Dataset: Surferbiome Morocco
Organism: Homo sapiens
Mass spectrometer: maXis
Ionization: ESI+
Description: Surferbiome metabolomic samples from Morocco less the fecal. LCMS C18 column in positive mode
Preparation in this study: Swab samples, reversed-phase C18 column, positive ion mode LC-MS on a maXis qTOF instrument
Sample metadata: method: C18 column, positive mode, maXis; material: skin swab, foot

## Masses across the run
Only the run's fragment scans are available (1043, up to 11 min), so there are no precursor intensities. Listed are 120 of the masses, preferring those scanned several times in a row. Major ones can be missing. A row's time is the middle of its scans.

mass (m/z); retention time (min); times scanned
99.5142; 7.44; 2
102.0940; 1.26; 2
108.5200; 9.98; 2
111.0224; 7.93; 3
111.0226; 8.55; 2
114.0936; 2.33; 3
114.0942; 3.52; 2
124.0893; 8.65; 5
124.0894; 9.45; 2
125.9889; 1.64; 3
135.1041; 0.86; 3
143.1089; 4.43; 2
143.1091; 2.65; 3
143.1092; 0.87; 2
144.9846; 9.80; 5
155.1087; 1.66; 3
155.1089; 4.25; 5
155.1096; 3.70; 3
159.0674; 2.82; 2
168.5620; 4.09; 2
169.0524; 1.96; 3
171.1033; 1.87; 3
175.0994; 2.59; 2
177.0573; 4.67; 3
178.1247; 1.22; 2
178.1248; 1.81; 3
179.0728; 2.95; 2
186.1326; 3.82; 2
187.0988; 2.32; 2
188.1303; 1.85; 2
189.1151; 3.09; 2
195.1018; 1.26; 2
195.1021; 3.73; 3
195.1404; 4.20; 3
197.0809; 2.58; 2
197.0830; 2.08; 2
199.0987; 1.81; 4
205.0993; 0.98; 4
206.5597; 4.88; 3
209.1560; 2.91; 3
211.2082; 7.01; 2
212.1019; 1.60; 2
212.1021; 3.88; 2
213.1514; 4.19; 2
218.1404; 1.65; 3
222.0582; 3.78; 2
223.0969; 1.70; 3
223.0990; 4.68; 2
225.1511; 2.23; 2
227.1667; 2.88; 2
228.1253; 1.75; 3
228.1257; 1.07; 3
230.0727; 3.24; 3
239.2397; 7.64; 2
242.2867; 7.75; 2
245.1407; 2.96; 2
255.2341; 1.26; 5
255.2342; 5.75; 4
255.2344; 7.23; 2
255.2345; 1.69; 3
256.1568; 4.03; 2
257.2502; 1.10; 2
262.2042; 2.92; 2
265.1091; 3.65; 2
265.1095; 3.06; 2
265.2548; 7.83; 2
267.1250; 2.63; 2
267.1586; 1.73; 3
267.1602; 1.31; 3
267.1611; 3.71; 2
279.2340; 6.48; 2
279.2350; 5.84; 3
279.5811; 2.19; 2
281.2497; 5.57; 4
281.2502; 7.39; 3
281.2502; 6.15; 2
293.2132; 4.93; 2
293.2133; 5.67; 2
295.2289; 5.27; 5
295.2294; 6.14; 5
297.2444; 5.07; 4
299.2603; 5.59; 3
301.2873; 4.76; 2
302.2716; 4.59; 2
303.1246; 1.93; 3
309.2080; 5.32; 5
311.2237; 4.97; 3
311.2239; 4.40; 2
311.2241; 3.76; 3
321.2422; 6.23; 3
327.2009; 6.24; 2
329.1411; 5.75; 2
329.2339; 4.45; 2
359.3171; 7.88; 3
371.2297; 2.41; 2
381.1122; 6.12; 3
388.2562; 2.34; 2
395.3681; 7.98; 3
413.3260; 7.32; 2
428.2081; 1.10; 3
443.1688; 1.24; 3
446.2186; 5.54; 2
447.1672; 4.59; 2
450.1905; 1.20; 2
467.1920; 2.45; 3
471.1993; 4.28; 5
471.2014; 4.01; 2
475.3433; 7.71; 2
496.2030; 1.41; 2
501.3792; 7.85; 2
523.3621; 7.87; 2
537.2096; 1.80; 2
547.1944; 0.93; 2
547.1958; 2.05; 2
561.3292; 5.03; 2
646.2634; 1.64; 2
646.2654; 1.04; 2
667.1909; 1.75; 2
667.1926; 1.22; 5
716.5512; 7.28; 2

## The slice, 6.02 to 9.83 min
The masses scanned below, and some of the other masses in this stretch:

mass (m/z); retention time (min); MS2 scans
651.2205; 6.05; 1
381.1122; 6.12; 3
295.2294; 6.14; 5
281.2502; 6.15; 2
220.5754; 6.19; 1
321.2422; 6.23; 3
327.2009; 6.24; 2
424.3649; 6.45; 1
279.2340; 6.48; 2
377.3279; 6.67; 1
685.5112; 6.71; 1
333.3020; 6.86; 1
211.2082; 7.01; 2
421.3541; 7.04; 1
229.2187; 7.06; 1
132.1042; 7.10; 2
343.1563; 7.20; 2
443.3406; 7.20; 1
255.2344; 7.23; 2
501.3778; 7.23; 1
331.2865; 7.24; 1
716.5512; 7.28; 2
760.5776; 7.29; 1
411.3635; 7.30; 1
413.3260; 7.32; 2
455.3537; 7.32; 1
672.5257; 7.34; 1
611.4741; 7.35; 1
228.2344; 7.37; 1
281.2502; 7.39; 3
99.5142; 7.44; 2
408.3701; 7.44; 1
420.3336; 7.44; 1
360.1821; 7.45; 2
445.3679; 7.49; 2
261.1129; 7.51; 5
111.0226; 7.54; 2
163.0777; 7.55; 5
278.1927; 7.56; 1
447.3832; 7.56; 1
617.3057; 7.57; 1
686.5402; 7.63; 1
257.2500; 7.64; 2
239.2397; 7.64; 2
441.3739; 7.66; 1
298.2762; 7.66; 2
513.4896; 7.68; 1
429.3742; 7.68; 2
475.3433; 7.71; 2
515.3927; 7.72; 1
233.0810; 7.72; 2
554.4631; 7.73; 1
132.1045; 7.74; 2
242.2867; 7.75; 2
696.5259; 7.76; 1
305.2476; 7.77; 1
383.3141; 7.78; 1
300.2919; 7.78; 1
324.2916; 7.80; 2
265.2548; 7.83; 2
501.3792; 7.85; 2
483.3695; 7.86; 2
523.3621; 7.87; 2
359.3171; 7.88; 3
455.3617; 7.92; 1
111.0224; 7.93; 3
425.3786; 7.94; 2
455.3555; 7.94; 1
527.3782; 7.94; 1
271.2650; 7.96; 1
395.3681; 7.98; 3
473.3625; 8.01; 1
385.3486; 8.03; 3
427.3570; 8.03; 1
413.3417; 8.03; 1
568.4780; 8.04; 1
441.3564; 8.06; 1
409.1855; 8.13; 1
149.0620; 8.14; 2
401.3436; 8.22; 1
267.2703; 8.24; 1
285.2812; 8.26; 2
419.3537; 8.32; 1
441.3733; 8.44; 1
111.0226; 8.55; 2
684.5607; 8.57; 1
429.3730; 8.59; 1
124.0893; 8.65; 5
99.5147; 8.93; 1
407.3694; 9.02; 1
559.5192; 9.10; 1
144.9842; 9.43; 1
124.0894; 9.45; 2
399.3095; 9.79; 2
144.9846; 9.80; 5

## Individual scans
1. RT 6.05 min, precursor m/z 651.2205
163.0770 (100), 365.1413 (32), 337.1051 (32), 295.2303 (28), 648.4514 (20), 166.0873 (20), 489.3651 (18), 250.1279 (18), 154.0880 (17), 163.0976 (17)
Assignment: Tentative composition C36H36NaO10+. This ion alone may not settle the call.

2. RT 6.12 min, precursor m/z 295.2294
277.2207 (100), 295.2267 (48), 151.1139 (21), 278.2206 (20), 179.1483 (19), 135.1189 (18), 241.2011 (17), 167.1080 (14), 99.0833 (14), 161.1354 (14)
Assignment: Peaks explained: 277.2207 C18H29O2+, 167.1080 C10H15O2+, 161.1354 C12H17+, 151.1139 C10H15O+, 135.1189 C10H15+. Composition C18H31O3+; not identified further. Confidence 1.00.

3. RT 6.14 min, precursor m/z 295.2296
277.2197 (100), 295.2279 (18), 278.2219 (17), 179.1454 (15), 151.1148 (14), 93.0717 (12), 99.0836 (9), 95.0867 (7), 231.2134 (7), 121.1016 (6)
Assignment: Fragment formulas: 277.2197 C18H29O2+, 179.1454 C12H19O+. C18H31O3+; most likely C18H30O3 as [M+H]+. No structure assigned. Confidence 0.90.

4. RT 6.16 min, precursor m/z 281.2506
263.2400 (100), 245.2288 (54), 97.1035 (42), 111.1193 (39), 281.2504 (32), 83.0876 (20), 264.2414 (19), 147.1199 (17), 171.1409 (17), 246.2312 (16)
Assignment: Assigned product ions: 263.2400 C18H31O+, 245.2288 C18H29+, 171.1409 C10H19O2+, 111.1193 C8H15+, 97.1035 C7H13+, 83.0876 C6H11+. C18H33O2+; most likely C18H32O2 as [M+H]+. No structure assigned. Confidence 0.94.

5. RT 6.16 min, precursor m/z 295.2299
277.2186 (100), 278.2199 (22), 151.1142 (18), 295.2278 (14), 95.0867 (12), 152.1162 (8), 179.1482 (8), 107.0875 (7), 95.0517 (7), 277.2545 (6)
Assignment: C18H31O3+; most likely C18H30O3 as [M+H]+. No structure assigned. Confidence 0.83.

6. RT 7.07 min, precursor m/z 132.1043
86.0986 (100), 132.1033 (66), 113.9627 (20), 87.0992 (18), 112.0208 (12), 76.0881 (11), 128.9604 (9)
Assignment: C6H14NO2+; most likely C6H13NO2 as [M+H]+. No structure assigned. This scan alone may not settle the call. Confidence 0.83.
Structure candidates for C6H13NO2 [M+H]+, most likely first: 21% Leucine, CC(C)CC(N)C(=O)O; 3% Isoleucine, CCC(C)C(N)C(=O)O; 76% not listed

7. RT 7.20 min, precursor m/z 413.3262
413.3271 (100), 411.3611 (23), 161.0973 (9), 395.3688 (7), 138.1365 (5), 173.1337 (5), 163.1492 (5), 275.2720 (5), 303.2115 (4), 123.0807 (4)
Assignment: No annotation.

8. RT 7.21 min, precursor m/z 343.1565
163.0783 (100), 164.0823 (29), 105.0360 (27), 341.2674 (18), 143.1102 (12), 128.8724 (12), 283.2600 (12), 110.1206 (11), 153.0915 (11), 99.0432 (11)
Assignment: Assigned ions: 163.0783 C10H11O2+, 105.0360 C7H5O+. Likely Di(propylene glycol) dibenzoate, CC(COCC(C)OC(=O)c1ccccc1)OC(=O)c1ccccc1 or a close isomer (C20H22O5, [M+H]+). Confidence 0.74.
Structure candidates for C20H22O5 [M+H]+, most likely first: 43% Di(propylene glycol) dibenzoate, CC(COCC(C)OC(=O)c1ccccc1)OC(=O)c1ccccc1; 6% 3-(3-benzoyloxypropoxy)propyl benzoate, O=C(OCCCOCCCOC(=O)c1ccccc1)c1ccccc1; 6% 2-(2-benzoyloxypropoxy)propyl benzoate, CC(COC(=O)c1ccccc1)OCC(C)OC(=O)c1ccccc1; 45% not listed

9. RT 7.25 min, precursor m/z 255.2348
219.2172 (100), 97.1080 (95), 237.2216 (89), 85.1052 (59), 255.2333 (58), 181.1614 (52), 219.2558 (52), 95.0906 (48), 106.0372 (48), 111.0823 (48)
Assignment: Fragments: 237.2216 C16H29O+, 181.1614 C12H21O+, 111.0823 C7H11O+. Tentative composition C16H31O2+. Much of the strong signal is not assigned to this ion.

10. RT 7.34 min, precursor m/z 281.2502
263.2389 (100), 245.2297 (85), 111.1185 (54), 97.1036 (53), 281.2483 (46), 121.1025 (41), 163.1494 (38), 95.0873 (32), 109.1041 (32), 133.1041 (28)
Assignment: Fragments: 263.2389 C18H31O+, 245.2297 C18H29+, 111.1185 C8H15+, 97.1036 C7H13+. C18H33O2+; most likely C18H32O2 as [M+H]+. No structure assigned. Confidence 0.92.

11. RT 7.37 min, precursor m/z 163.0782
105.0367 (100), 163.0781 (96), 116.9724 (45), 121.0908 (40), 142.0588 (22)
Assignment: Composition C10H11O2+; not identified further. This scan alone may not settle the call. Much of the strong signal is not assigned to this ion.

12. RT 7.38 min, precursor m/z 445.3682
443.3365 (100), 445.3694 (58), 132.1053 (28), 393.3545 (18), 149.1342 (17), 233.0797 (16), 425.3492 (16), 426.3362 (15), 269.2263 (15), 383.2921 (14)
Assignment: Fragments with one fitting formula: 149.1342 C11H17+.

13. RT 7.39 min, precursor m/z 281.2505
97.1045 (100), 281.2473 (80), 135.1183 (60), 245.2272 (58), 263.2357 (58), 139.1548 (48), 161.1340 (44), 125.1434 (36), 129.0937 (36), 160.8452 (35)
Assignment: Fragments: 245.2272 C18H29+, 135.1183 C10H15+, 129.0937 C7H13O2+. Tentative composition C18H33O2+. Much of the strong signal is not assigned to this ion.

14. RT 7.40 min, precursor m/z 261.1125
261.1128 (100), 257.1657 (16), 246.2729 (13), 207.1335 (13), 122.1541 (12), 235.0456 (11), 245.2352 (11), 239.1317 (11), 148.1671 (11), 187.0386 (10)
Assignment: Composition C13H18NaO4+; not identified further. This ion alone may not settle the call.

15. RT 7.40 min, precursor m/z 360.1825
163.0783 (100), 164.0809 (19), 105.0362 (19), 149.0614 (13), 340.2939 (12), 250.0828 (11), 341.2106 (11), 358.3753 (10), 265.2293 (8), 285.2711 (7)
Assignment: Peaks explained: 163.0783 C10H11O2+, 149.0614 C9H9O2+. Tentative composition C20H26NO5+. Confidence 0.54.

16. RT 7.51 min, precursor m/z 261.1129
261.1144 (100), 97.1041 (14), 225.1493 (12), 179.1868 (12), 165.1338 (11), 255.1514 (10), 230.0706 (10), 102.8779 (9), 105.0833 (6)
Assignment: Composition C13H18NaO4+; not identified further. This ion alone may not settle the call.

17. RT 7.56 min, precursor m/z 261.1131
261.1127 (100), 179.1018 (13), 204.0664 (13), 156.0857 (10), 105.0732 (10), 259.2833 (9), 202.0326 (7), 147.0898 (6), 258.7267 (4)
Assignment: Composition C13H18NaO4+; not identified further. This ion alone may not settle the call.

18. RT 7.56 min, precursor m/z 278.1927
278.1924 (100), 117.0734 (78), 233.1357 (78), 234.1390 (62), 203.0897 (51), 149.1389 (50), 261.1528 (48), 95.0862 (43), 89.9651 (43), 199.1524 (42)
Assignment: Assigned product ions: 233.1357 C18H17+, 95.0862 C7H11+. Composition C20H24N+; not identified further.

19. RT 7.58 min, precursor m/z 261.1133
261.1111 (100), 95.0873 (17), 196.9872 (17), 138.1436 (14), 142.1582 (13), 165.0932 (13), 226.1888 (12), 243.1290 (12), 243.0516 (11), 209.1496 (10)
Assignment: Tentative composition C13H18NaO4+. This ion alone may not settle the call.

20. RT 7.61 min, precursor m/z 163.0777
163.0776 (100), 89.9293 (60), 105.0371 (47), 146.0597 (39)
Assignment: Composition C10H11O2+; not identified further. This scan alone may not settle the call.

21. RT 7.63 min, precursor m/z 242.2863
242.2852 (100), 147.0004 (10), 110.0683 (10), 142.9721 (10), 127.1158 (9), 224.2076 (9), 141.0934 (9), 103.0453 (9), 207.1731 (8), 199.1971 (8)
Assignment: Tentative composition C16H36N+.

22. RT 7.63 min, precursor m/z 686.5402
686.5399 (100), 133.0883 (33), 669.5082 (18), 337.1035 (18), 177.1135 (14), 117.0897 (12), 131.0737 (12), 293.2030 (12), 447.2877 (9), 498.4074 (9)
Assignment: Unknown.

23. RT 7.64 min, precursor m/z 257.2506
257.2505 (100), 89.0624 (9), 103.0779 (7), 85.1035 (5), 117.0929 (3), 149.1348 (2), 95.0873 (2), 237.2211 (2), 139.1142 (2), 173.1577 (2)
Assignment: Composition C16H33O2+; not identified further. This scan alone may not settle the call. Confidence 0.93.
Structure candidates for C16H32O2 [M+H]+, most likely first: 19% Methyl pentadecanoate, CCCCCCCCCCCCCCC(=O)OC; 4% 9,13-dimethyltetradecanoic acid, CC(C)CCCC(C)CCCCCCCC(=O)O; 3% Palmitic acid, CCCCCCCCCCCCCCCC(=O)O; 74% not listed

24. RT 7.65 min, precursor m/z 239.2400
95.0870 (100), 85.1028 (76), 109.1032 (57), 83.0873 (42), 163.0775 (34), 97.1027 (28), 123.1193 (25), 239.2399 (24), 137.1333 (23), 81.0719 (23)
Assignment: Fragment formulas: 109.1032 C8H13+, 95.0870 C7H11+, 85.1028 C6H13+. Composition C16H31O+; not identified further. Confidence 1.00. Class: Fatty Acyls.

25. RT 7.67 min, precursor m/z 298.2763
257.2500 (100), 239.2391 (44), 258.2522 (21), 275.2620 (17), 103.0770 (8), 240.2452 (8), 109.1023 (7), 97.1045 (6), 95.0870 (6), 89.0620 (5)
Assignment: Fragments: 257.2500 C16H33O2+, 239.2391 C16H31O+, 109.1023 C8H13+, 103.0770 C5H11O2+. Composition C18H36NO2+; not identified further. Confidence 0.95.

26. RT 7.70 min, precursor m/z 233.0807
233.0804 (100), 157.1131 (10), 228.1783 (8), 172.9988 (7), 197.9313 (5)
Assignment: Tentative composition C13H13O4+. May be an in-source fragment.

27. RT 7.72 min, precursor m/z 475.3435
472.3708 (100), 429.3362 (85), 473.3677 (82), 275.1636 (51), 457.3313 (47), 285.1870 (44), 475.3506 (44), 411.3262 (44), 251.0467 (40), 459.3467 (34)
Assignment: Assigned product ions: 457.3313 C29H45O4+, 429.3362 C28H45O3+, 275.1636 C17H23O3+. Tentative composition C29H47O5+.

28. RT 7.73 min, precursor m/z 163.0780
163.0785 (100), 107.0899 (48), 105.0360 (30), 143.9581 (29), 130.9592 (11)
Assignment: Tentative composition C10H11O2+. This scan alone may not settle the call.

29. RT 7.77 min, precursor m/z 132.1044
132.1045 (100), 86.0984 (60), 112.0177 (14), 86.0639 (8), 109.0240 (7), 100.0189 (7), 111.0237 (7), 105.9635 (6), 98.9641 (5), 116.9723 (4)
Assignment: Precursor loses CH2O2 to 86.0984. Fragments with one fitting formula: 86.0984 C5H12N+. Often a marker: 86.0984 (leucine or isoleucine immonium); isomers are possible.

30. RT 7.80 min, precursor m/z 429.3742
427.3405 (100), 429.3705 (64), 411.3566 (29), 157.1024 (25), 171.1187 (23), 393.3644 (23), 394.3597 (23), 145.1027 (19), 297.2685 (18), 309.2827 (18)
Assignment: Fragments with one fitting formula: 145.1027 C11H13+.

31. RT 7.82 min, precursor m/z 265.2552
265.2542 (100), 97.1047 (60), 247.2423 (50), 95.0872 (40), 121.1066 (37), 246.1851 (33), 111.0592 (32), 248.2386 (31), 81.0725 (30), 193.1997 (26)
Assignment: Tentative composition C18H33O+. Much of the strong signal is not assigned to this ion.

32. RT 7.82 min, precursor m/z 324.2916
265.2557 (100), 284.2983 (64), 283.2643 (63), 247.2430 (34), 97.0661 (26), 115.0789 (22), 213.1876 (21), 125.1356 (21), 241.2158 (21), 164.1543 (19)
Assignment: Assigned product ions: 283.2643 C18H35O2+, 265.2557 C18H33O+, 247.2430 C18H31+, 97.0661 C6H9O+. Tentative composition C20H38NO2+. Confidence 0.81.

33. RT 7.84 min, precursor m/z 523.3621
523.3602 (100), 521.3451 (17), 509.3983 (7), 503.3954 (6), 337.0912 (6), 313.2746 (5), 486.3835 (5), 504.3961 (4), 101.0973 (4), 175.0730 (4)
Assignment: Tentative composition C28H52NaO7+. This ion alone may not settle the call.

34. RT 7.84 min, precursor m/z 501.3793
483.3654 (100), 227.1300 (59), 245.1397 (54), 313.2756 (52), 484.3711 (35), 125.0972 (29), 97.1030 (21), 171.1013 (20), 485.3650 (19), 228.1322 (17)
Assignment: Composition C28H53O7+; not identified further. This ion alone may not settle the call. Confidence 0.95.

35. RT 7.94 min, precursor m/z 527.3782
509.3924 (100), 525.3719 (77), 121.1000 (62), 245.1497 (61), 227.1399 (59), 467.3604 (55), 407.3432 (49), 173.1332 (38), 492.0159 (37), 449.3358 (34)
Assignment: Tentative composition C33H51O5+. This scan alone may not settle the call. Much of the strong signal is not assigned to this ion.

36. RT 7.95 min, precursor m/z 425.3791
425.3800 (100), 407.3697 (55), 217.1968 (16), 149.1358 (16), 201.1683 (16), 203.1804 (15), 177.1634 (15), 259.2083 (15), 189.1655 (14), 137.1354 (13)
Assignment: Fragments: 407.3697 C30H47+, 259.2083 C18H27O+, 217.1968 C16H25+, 203.1804 C15H23+. Composition C30H49O+; not identified further. Confidence 0.99. Class: Prenol lipids.

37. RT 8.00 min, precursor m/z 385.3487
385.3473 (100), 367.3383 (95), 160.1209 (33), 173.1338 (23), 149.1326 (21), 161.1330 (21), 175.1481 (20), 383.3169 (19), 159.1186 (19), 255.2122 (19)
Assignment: Fragments: 367.3383 C27H43+, 173.1338 C13H17+, 161.1330 C12H17+, 149.1326 C11H17+. Composition C27H45O+; not identified further. Confidence 0.99. Class: Steroids and steroid derivatives.

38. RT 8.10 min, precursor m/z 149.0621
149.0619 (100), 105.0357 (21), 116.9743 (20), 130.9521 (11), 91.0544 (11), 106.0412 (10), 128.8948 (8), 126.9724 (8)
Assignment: Peaks explained: 105.0357 C7H5O+, 91.0544 C7H7+. Tentative composition C9H9O2+.

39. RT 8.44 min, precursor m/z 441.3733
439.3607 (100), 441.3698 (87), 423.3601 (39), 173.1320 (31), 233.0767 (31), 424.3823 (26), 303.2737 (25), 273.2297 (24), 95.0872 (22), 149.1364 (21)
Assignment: Fragments with one fitting formula: 95.0872 C7H11+.

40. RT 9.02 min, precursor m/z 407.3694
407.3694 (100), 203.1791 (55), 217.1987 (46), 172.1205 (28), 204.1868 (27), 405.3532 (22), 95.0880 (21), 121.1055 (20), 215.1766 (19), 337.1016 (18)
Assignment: Formula candidates: C25H47N2O2+ 0.09. Fragments with one fitting formula: 95.0880 C7H11+.

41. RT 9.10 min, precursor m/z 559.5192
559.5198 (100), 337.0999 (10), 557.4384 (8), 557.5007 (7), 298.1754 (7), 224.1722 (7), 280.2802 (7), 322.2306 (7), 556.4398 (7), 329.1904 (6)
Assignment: Composition C34H68N2NaO2+; not identified further. This ion alone may not settle the call.

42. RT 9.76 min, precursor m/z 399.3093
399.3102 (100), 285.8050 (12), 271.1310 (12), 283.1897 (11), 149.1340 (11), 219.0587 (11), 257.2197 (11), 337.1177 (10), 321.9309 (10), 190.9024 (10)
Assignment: Fragments with one fitting formula: 149.1340 C11H17+.

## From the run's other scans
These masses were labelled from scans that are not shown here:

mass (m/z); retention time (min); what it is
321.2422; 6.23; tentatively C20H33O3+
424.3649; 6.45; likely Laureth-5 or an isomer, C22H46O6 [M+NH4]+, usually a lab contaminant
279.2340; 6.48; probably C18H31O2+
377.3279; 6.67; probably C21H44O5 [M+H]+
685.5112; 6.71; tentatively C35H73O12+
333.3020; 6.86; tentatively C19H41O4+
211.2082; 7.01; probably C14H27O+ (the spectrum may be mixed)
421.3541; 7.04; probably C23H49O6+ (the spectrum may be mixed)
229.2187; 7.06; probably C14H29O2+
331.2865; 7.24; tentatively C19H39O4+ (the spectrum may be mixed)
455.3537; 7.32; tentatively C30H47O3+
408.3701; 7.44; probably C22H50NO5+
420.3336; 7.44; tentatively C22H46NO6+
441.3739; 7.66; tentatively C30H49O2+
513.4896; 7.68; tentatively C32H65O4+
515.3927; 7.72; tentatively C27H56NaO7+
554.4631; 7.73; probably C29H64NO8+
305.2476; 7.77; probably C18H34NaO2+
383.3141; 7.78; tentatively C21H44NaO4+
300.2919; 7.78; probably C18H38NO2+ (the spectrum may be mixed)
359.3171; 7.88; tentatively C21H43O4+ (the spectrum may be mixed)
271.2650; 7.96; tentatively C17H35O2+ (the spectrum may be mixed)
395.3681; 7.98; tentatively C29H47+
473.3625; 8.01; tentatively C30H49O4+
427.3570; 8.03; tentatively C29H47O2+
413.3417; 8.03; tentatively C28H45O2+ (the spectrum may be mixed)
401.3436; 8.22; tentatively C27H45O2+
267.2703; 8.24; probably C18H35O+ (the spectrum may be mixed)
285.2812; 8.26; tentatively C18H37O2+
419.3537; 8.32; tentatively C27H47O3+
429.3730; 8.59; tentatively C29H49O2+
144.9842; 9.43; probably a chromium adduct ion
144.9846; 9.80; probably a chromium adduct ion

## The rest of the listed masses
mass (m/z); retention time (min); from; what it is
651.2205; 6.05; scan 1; tentatively C36H36NaO10+
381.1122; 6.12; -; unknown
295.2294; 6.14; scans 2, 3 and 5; probably C18H30O3 [M+H]+
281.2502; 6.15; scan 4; probably C18H32O2 [M+H]+
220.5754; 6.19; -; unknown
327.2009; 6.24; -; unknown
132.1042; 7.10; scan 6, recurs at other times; probably C6H13NO2 [M+H]+ (perhaps background, or a peak's tail)
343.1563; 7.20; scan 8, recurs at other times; likely Di(propylene glycol) dibenzoate or an isomer, C20H22O5 [M+H]+, usually a lab contaminant (perhaps background, or a peak's tail)
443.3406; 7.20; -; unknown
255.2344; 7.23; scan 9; tentatively C16H31O2+ (the spectrum may be mixed)
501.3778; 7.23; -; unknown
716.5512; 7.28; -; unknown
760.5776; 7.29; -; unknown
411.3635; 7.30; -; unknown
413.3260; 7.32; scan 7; unknown
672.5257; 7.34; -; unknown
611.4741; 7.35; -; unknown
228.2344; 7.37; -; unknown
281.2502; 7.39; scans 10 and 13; probably C18H32O2 [M+H]+
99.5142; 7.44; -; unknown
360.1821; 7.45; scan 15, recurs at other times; tentatively C20H26NO5+ (perhaps background, or a peak's tail)
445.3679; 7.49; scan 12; unknown
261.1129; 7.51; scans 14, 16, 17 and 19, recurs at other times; probably C13H18NaO4+ (perhaps background, or a peak's tail)
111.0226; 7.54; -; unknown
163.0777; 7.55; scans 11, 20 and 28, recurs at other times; probably C10H11O2+ (the spectrum may be mixed) (perhaps background, or a peak's tail)
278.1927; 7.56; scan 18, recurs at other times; probably C20H24N+ (perhaps background, or a peak's tail)
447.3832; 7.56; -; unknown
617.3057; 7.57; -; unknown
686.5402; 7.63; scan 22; unknown
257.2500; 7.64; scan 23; probably C16H33O2+
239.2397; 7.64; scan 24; C16H31O+
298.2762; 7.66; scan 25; C18H36NO2+
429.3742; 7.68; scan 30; unknown
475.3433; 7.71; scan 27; tentatively C29H47O5+
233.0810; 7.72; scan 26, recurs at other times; tentatively C13H13O4+ (perhaps background, or a peak's tail)
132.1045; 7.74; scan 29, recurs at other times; unknown (perhaps background, or a peak's tail)
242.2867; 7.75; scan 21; tentatively C16H36N+
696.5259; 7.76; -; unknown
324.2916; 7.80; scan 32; tentatively C20H38NO2+
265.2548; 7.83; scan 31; tentatively C18H33O+ (the spectrum may be mixed)
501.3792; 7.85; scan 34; probably C28H53O7+
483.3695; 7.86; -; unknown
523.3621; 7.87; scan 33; tentatively C28H52NaO7+
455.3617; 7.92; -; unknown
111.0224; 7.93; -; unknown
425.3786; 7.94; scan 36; C30H49O+
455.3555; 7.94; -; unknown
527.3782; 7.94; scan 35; tentatively C33H51O5+ (the spectrum may be mixed)
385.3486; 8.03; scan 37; C27H45O+
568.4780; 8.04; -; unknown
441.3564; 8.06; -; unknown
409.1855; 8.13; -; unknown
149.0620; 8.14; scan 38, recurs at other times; tentatively C9H9O2+ (perhaps background, or a peak's tail)
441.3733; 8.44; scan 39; unknown
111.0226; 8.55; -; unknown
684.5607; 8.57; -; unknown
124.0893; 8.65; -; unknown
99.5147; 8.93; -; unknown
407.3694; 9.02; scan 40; unknown
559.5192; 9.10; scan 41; probably C34H68N2NaO2+
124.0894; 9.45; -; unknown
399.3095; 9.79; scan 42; unknown